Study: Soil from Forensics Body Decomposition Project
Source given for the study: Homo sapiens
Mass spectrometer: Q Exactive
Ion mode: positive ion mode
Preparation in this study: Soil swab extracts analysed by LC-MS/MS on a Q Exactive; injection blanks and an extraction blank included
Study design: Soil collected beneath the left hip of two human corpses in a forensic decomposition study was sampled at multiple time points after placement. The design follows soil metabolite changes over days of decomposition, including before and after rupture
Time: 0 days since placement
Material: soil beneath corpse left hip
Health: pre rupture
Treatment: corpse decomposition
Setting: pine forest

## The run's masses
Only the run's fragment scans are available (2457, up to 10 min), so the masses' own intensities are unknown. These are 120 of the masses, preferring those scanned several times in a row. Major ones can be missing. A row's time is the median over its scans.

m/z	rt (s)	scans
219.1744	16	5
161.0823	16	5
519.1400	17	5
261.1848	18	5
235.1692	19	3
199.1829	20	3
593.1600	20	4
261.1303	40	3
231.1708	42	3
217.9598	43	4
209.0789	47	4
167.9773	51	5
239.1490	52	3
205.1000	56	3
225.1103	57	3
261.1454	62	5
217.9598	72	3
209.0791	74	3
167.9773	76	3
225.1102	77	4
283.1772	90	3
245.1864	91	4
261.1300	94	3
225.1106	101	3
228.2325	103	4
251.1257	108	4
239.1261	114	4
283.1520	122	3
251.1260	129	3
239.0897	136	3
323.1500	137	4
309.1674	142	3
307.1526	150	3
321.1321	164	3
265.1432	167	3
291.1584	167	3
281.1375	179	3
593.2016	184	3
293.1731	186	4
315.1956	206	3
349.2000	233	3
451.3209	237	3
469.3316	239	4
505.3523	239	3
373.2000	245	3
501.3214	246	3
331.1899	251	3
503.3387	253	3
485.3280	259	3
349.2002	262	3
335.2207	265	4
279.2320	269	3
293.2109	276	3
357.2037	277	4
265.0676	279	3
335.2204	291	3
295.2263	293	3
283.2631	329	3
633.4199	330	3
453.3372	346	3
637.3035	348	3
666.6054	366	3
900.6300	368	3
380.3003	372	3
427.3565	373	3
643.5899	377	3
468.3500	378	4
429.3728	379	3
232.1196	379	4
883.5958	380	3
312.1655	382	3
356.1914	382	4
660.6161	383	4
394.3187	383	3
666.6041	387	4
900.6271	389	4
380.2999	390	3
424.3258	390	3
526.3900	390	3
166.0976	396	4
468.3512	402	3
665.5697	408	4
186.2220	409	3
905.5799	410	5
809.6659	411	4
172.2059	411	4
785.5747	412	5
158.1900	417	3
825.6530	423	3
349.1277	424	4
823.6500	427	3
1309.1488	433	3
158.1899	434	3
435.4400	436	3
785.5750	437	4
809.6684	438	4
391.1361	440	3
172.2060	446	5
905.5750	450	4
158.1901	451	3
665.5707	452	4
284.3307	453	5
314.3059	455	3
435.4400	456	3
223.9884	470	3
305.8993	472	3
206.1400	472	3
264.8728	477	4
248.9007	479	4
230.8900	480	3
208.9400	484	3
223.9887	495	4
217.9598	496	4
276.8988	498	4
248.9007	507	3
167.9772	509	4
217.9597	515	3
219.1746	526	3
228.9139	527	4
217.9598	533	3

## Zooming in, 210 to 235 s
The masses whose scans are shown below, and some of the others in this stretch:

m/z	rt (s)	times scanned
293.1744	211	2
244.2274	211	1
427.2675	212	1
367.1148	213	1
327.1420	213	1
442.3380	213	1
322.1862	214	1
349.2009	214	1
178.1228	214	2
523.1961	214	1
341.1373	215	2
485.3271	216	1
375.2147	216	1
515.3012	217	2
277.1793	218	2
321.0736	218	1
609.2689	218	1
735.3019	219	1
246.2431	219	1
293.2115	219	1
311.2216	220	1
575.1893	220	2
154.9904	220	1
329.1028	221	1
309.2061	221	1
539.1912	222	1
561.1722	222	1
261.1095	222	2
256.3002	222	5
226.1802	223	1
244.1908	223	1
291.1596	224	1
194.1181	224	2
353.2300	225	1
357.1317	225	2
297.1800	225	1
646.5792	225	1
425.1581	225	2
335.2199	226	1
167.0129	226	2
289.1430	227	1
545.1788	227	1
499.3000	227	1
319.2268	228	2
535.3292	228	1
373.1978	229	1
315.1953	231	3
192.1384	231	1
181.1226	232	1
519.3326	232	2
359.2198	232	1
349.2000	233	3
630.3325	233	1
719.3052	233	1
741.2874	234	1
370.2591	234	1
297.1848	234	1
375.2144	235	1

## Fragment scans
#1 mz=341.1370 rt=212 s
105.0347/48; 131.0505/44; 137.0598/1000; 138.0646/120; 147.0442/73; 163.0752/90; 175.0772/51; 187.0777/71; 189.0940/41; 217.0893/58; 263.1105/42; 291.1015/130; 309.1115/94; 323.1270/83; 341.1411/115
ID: The ion is C20H21O5+.
Peak assignments: 341.1411: precursor | 323.1270: C20H19O4+ (loss of H2O) | 309.1115: C19H17O4+ (loss of CH4O) | 291.1015: C19H15O3+ | 163.0752: C10H11O2+ (loss of C10H10O3) | 147.0442: C9H7O2+ (loss of C11H14O3) | 137.0598: C8H9O2+ | 105.0347: C7H5O+

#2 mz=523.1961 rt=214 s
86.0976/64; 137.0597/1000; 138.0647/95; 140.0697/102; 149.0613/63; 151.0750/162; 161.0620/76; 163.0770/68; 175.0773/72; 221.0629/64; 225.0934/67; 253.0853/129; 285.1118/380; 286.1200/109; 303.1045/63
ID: C29H31O9+; most likely C29H30O9 as [M+H]+. No structure assigned.
Peak assignments: 286.1200: C17H18O4+• | 285.1118: C17H17O4+ | 253.0853: C16H13O3+ | 151.0750: C9H11O2+ | 137.0597: C8H9O2+

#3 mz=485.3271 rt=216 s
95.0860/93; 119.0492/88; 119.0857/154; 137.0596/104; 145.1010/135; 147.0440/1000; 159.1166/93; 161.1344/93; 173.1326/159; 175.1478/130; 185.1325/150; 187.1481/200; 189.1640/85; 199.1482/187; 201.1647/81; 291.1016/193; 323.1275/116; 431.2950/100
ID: The ion is C30H45O5+.
Peak assignments: 431.2950: C30H39O2+ (loss of 3 H2O) | 201.1647: C15H21+ | 199.1482: C15H19+ | 189.1640: C14H21+ | 187.1481: C14H19+ | 185.1325: C14H17+ | 175.1478: C13H19+ | 173.1326: C13H17+ | 159.1166: C12H15+ | 147.0440: C9H7O2+ | 145.1010: C11H13+ | 137.0596: C8H9O2+ | 119.0857: C9H11+ | 119.0492: C8H7O+ | 95.0860: C7H11+

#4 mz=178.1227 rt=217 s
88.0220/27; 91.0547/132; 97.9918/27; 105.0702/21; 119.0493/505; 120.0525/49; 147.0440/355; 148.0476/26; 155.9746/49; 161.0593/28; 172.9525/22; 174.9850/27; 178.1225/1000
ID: The ion is C11H16NO+.
Peak assignments: 178.1225: precursor | 119.0493: C8H7O+ (loss of C3H9N) | 105.0702: C8H9+ (loss of C3H7NO) | 91.0547: C7H7+ (loss of C4H9NO)

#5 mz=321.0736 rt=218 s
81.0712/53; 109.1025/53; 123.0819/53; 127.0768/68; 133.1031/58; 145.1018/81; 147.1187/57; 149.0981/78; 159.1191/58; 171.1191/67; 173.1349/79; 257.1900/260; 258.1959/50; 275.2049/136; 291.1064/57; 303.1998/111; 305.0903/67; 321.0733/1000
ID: No formula scored well. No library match.

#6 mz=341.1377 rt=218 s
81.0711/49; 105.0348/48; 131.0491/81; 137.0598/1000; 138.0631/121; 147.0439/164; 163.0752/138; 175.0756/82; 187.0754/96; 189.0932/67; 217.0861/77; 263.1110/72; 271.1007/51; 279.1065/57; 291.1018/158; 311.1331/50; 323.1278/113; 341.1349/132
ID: The ion is C20H21O5+.
Peak assignments: 341.1349: precursor | 323.1278: C20H19O4+ (loss of H2O) | 291.1018: C19H15O3+ | 217.0861: C13H13O3+ (loss of C7H8O2) | 187.0754: C12H11O2+ (loss of C8H10O3) | 175.0756: C11H11O2+ (loss of C9H10O3) | 163.0752: C10H11O2+ (loss of C10H10O3) | 147.0439: C9H7O2+ (loss of C11H14O3) | 137.0598: C8H9O2+ | 131.0491: C9H7O+ | 105.0348: C7H5O+ | 81.0711: C6H9+

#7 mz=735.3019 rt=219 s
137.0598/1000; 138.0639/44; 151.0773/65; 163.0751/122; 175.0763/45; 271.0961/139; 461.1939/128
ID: C40H47O13+; most likely C40H46O13 as [M+H]+. No structure assigned.
Peak assignments: 461.1939: C28H29O6+ | 271.0961: C16H15O4+ | 175.0763: C11H11O2+ | 163.0751: C10H11O2+ | 137.0598: C8H9O2+

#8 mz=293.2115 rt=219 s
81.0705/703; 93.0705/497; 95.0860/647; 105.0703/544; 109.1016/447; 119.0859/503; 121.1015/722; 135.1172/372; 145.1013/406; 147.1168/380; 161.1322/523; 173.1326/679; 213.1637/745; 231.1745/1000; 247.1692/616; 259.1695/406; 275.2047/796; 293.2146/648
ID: The ion is C18H29O3+.
Peak assignments: 293.2146: precursor | 259.1695: C17H23O2+ | 247.1692: C16H23O2+ (loss of C2H6O) | 231.1745: C16H23O+ (loss of C2H6O2) | 213.1637: C16H21+ | 173.1326: C13H17+ (loss of C5H12O3) | 161.1322: C12H17+ (loss of C6H12O3) | 147.1168: C11H15+ (loss of C7H14O3) | 145.1013: C11H13+ (loss of C7H16O3) | 135.1172: C10H15+ (loss of C8H14O3) | 119.0859: C9H11+ (loss of C9H18O3) | 109.1016: C8H13+ (loss of C10H16O3) | 105.0703: C8H9+ (loss of C10H20O3) | 95.0860: C7H11+ (loss of C11H18O3) | 93.0705: C7H9+ | 81.0705: C6H9+

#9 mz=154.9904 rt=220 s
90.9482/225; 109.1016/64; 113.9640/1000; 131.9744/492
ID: Reads as iron adduct ion (FeC4H7N2O+).

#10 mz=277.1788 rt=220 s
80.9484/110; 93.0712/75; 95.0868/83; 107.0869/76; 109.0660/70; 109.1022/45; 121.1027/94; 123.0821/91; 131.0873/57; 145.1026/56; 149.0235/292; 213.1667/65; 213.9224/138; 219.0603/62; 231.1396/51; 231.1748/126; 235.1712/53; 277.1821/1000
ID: Ion formula probably C17H25O3+. This scan alone may not settle the call.

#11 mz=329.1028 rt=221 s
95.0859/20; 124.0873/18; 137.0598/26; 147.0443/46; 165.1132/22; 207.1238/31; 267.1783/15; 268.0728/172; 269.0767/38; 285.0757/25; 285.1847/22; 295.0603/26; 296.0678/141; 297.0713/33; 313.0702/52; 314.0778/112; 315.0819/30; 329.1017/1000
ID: C18H17O6+; most likely C18H16O6 as [M+H]+. No structure assigned. Likely class: Flavonoids.
Possible structures for C18H16O6 [M+H]+ (probability): COc1ccc2c(=O)c(O)c(-c3ccc(OC)c(OC)c3)oc2c1: 7% | 2-(2-hydroxyphenyl)-5,6,7-trimethoxychromen-4-one, COc1cc2oc(-c3ccccc3O)cc(=O)c2c(OC)c1OC: 5% | 3-hydroxy-2-(2,3,4-trimethoxyphenyl)chromen-4-one, COc1ccc(-c2oc3ccccc3c(=O)c2O)c(OC)c1OC: 5% | COc1c(-c2ccc(O)c(C)c2)oc2cc(CO)cc(O)c2c1=O: 4% | other: 79%
Peak assignments: 329.1017: precursor | 314.0778: C17H14O6+• | 313.0702: C17H13O6+ (loss of CH4) | 296.0678: C17H12O5+• | 295.0603: C17H11O5+ | 285.0757: C16H13O5+ (loss of C2H4O) | 268.0728: C16H12O4+• | 147.0443: C9H7O2+ (loss of C9H10O4) | 137.0598: C8H9O2+ (loss of C10H8O4) | 95.0859: C7H11+

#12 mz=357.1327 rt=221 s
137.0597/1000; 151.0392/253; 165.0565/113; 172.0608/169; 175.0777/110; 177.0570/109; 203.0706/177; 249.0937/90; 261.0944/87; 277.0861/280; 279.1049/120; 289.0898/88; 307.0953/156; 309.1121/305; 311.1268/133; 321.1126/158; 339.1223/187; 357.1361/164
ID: The ion is C20H21O6+.
Possible structures (probability): Pluviatilol, COc1cc(C2OCC3C(c4ccc5c(c4)OCO5)OCC23)ccc1O as [M+H]+: 27% | 6-hydroxypinoresinol, COc1cc(C2OCC3C2COC3(O)c2ccc(O)c(OC)c2)ccc1O as [M+H-H2O]+: 23% | 4alpha-hydroxypinoresinol, COc1cc(C2OC(O)C3C(c4ccc(O)c(OC)c4)OCC23)ccc1O as [M+H-H2O]+: 9% | COc1cc(C2OCC3C2=COC3c2ccc(O)c(OC)c2)ccc1O as [M+H]+ (in silico): 4% | other: 37%
Peak assignments: 357.1361: precursor | 339.1223: C20H19O5+ (loss of H2O) | 321.1126: C20H17O4+ (loss of 2 H2O) | 311.1268: C19H19O4+ (loss of CH2O2) | 309.1121: C19H17O4+ (loss of CH4O2) | 307.0953: C19H15O4+ | 277.0861: C18H13O3+ | 203.0706: C12H11O3+ (loss of C8H10O3) | 151.0392: C8H7O3+ | 137.0597: C8H9O2+

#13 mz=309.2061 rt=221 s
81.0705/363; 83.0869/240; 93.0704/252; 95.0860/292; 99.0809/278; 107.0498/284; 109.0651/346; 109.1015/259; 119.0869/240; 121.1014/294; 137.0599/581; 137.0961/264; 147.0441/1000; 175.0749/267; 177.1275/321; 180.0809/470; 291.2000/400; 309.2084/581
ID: Ion formula probably C18H29O4+.
Peak assignments: 309.2084: precursor | 177.1275: C12H17O+ (loss of C6H12O3) | 147.0441: C9H7O2+ | 137.0961: C9H13O+ (loss of C9H16O3) | 137.0599: C8H9O2+ (loss of C10H20O2) | 109.1015: C8H13+ | 109.0651: C7H9O+ | 107.0498: C7H7O+ | 99.0809: C6H11O+ | 95.0860: C7H11+ | 93.0704: C7H9+ | 81.0705: C6H9+

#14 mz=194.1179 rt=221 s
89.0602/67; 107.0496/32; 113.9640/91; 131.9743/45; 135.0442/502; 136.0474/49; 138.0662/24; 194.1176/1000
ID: The ion is C11H16NO2+.
Peak assignments: 194.1176: precursor | 135.0442: C8H7O2+ (loss of C3H9N) | 107.0496: C7H7O+ (loss of C4H9NO)

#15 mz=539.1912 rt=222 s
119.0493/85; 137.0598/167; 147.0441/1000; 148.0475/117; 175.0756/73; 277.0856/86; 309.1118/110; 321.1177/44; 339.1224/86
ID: No formula scored well. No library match. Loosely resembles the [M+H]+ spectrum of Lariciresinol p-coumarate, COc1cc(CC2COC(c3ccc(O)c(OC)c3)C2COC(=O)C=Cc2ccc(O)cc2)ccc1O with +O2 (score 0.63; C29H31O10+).

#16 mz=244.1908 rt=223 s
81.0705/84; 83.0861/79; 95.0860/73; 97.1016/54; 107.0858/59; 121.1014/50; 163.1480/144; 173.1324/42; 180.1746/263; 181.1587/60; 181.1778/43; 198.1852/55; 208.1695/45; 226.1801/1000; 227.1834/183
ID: C13H26NO3+; most likely C13H25NO3 as [M+H]+. No structure assigned. Likely class: Fatty Acyls.
Possible structures for C13H25NO3 [M+H]+ (probability): 13-amino-13-oxotridecanoic acid, NC(=O)CCCCCCCCCCCC(=O)O (in silico): 21% | other: 79%
Peak assignments: 226.1801: C13H24NO2+ (loss of H2O) | 208.1695: C13H22NO+ (loss of 2 H2O) | 198.1852: C12H24NO+ (loss of CH2O2) | 181.1587: C12H21O+ (loss of CH5NO2) | 180.1746: C12H22N+ (loss of CH2O2 + H2O) | 173.1324: C13H17+ | 163.1480: C12H19+ | 107.0858: C8H11+ | 97.1016: C7H13+ (loss of C6H13NO3) | 95.0860: C7H11+ (loss of C6H15NO3) | 83.0861: C6H11+ (loss of C7H15NO3) | 81.0705: C6H9+ (loss of C7H17NO3)

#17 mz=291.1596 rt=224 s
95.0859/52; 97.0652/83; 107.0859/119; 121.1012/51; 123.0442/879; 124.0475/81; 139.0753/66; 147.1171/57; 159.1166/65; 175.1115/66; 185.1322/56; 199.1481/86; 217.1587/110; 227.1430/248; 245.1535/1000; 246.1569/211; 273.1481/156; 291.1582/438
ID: C17H23O4+; most likely C17H22O4 as [M+H]+. No structure assigned.
Possible structures for C17H22O4 [M+H]+ (probability): CC1(C(=O)O)CCCC2(C)C3CCC(=O)C=C3C(=O)CC12: 11% | other: 89%
Peak assignments: 291.1582: precursor | 273.1481: C17H21O3+ (loss of H2O) | 245.1535: C16H21O2+ (loss of CH2O2) | 227.1430: C16H19O+ (loss of CH2O2 + H2O) | 217.1587: C15H21O+ (loss of C2H2O3) | 199.1481: C15H19+ (loss of C2H4O4) | 185.1322: C14H17+ (loss of C3H6O4) | 175.1115: C12H15O+ (loss of C5H8O3) | 159.1166: C12H15+ (loss of C5H8O4) | 147.1171: C11H15+ (loss of C6H8O4) | 139.0753: C8H11O2+ (loss of C9H12O2) | 123.0442: C7H7O2+ (loss of C10H16O2) | 107.0859: C8H11+ (loss of C9H12O4) | 97.0652: C6H9O+ (loss of C11H14O3) | 95.0859: C7H11+ (loss of C10H12O4)

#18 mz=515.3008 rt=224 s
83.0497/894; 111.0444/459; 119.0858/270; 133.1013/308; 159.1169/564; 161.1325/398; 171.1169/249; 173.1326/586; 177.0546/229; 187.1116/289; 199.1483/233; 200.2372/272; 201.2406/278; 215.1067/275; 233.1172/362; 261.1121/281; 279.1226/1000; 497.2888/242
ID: Ion formula probably C30H43O7+.
Peak assignments: 497.2888: C30H41O6+ (loss of H2O) | 279.1226: C15H19O5+ | 261.1121: C15H17O4+ | 233.1172: C14H17O3+ | 215.1067: C14H15O2+ | 199.1483: C15H19+ | 187.1116: C13H15O+ | 177.0546: C10H9O3+ | 173.1326: C13H17+ | 171.1169: C13H15+ | 161.1325: C12H17+ | 159.1169: C12H15+ | 119.0858: C9H11+ | 111.0444: C6H7O2+ | 83.0497: C5H7O+

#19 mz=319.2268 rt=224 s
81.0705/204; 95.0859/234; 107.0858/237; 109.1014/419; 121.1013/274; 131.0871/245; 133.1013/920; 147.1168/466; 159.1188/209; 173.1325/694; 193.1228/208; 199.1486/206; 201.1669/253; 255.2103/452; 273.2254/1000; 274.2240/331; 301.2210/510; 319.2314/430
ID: C20H31O3+; most likely C20H30O3 as [M+H]+. No structure assigned.

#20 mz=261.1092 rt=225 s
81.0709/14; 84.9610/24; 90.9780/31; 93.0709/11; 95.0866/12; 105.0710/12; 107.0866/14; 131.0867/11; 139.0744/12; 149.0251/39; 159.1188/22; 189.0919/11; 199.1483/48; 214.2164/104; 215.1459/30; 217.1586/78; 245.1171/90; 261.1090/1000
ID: Ion formula probably C10H17N2O6+. The call may need more than this one scan.

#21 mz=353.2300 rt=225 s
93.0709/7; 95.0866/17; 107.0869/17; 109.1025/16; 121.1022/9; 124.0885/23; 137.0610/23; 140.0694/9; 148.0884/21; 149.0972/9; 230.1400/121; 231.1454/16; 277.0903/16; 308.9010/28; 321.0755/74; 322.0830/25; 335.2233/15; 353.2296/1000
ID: Ion formula probably C20H33O5+. The call may need more than this one scan.

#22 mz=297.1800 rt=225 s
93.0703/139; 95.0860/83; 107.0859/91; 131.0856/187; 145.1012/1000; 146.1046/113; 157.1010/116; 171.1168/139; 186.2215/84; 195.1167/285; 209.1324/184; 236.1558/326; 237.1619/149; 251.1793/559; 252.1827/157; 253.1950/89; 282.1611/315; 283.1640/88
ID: Low-mass fragments fit 145.1012 C11H13+, 131.0856 C10H11+, 107.0859 C8H11+, 95.0860 C7H11+, 93.0703 C7H9+. No formula scored well. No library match.

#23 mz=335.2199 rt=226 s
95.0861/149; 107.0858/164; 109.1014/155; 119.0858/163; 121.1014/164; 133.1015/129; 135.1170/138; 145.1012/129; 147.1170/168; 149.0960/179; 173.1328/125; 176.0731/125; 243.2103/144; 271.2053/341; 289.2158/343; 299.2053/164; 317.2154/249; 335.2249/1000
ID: Neutral losses: CH2O2 to 289.2158, CH2O2 + H2O to 271.2053. Low-mass fragments fit 173.1328 C13H17+, 147.1170 C11H15+, 145.1012 C11H13+, 135.1170 C10H15+, 119.0858 C9H11+, 109.1014 C8H13+, 107.0858 C8H11+, 95.0861 C7H11+. No formula scored well. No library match.

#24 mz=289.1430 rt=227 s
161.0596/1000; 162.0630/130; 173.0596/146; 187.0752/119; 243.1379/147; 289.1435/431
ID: [M+H]+ of C17H20O4; best candidate, uncertain: CC1(C(=O)O)CCCC2(C)c3ccc(O)cc3C(=O)CC12. Likely class: Prenol lipids.
Possible structures for C17H20O4 [M+H]+ (probability): CC1(C(=O)O)CCCC2(C)c3ccc(O)cc3C(=O)CC12: 64% | CC1(C(=O)O)CCCC2(C)c3cc(O)ccc3C(=O)CC12 (in silico): 3% | other: 33%
Peak assignments: 289.1435: precursor | 243.1379: C16H19O2+ (loss of CH2O2) | 187.0752: C12H11O2+ (loss of C5H10O2) | 173.0596: C11H9O2+ (loss of C6H12O2) | 161.0596: C10H9O2+ (loss of C7H12O2)

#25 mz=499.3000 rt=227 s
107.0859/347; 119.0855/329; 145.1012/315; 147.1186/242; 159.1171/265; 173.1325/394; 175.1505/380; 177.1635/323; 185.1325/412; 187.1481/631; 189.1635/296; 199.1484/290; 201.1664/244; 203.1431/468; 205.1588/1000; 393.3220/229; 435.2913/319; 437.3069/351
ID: Low-mass fragments fit 173.1325 C13H17+, 159.1171 C12H15+, 145.1012 C11H13+, 119.0855 C9H11+, 107.0859 C8H11+. No formula scored well. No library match.

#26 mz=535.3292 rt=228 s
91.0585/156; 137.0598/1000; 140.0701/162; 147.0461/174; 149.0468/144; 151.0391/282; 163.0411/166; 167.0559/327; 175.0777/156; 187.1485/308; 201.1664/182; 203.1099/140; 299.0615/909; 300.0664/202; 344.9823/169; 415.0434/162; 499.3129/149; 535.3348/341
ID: No formula scored well. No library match.

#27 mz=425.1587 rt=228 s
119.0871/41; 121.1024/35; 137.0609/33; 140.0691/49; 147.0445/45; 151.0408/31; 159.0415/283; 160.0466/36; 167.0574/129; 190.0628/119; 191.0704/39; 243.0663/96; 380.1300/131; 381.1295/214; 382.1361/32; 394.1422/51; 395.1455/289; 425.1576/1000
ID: Low-mass fragments fit 137.0609 C8H9O2+. No formula scored well. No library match.

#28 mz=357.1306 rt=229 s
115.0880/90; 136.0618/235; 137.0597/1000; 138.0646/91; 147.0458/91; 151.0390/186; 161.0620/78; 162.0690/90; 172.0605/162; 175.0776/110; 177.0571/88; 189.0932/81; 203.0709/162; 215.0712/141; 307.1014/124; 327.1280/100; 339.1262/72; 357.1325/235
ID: Ion formula probably C18H22NaO6+. This ion alone may not settle the call.
Peak assignments: 357.1325: precursor | 215.0712: C13H11O3+ (loss of C5H11NaO3) | 203.0709: C12H11O3+ (loss of C6H11NaO3) | 151.0390: C8H7O3+ | 137.0597: C8H9O2+

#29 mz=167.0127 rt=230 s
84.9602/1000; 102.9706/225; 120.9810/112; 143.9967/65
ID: Reads as inorganic or metal-containing ion.

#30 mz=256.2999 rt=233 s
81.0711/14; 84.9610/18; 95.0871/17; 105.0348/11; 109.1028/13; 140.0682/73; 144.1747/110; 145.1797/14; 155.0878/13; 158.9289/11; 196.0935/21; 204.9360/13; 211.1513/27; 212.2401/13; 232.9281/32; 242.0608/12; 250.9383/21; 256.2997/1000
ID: The ion is C17H38N+. This scan alone may not settle the call.

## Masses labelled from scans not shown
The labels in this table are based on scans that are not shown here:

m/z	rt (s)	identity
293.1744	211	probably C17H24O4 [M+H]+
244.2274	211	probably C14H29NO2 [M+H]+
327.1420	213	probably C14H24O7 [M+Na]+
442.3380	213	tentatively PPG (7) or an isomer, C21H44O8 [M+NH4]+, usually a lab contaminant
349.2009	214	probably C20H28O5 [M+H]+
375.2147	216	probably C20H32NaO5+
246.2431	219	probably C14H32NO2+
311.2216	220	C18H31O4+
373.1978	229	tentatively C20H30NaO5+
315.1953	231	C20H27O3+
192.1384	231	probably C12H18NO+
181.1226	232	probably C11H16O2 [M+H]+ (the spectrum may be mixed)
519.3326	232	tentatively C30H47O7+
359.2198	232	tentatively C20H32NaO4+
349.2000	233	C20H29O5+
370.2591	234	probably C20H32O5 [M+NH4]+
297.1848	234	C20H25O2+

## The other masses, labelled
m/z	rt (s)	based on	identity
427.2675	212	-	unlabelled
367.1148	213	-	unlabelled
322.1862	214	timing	probably [M+NH4]+ of the molecule that gives 327.1420 (C14H24O7)
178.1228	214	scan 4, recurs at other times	C11H16NO+ (perhaps background, or a peak's tail)
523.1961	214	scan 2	probably C29H30O9 [M+H]+
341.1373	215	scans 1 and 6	C20H21O5+
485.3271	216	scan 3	C30H45O5+
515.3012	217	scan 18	tentatively C30H43O7+
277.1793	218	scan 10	tentatively C17H25O3+
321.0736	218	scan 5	unlabelled
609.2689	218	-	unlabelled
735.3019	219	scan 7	probably C40H46O13 [M+H]+
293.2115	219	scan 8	C18H29O3+
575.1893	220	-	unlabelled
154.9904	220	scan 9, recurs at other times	probably an iron adduct ion (perhaps background, or a peak's tail)
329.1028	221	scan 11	probably C18H16O6 [M+H]+
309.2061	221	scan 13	tentatively C18H29O4+
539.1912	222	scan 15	unlabelled
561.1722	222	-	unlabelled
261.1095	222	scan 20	tentatively C10H17N2O6+
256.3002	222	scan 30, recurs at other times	probably C17H38N+ (perhaps background, or a peak's tail)
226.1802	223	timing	probably [M+H-H2O]+ of the molecule that gives 244.1908 (C13H25NO3)
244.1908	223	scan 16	probably C13H25NO3 [M+H]+
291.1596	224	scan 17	probably C17H22O4 [M+H]+
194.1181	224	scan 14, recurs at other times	C11H16NO2+ (perhaps background, or a peak's tail)
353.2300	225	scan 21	tentatively C20H33O5+
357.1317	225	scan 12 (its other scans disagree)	C20H21O6+
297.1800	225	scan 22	unlabelled
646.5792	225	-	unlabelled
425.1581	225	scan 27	unlabelled
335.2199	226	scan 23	unlabelled
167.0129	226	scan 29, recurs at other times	probably an inorganic or metal-containing ion (perhaps background, or a peak's tail)
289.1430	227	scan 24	tentatively CC1(C(=O)O)CCCC2(C)c3ccc(O)cc3C(=O)CC12, C17H20O4 [M+H]+
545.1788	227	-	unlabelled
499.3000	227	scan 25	unlabelled
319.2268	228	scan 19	probably C20H30O3 [M+H]+
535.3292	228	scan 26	unlabelled
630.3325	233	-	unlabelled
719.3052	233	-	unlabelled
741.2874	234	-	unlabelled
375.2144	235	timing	probably [M+Na]+ of the molecule that gives 370.2591 (C20H32O5)

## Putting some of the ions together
- At 213 s, 2 masses probably come from one molecule, C14H24O7: 327.1420 [M+Na]+ and 322.1862 [M+NH4]+.
- At 223 s, 2 masses probably come from one molecule, C13H25NO3: 244.1908 [M+H]+ and 226.1802 [M+H-H2O]+.
- At 234 s, 2 masses probably come from one molecule, C20H32O5: 370.2591 [M+NH4]+ and 375.2144 [M+Na]+.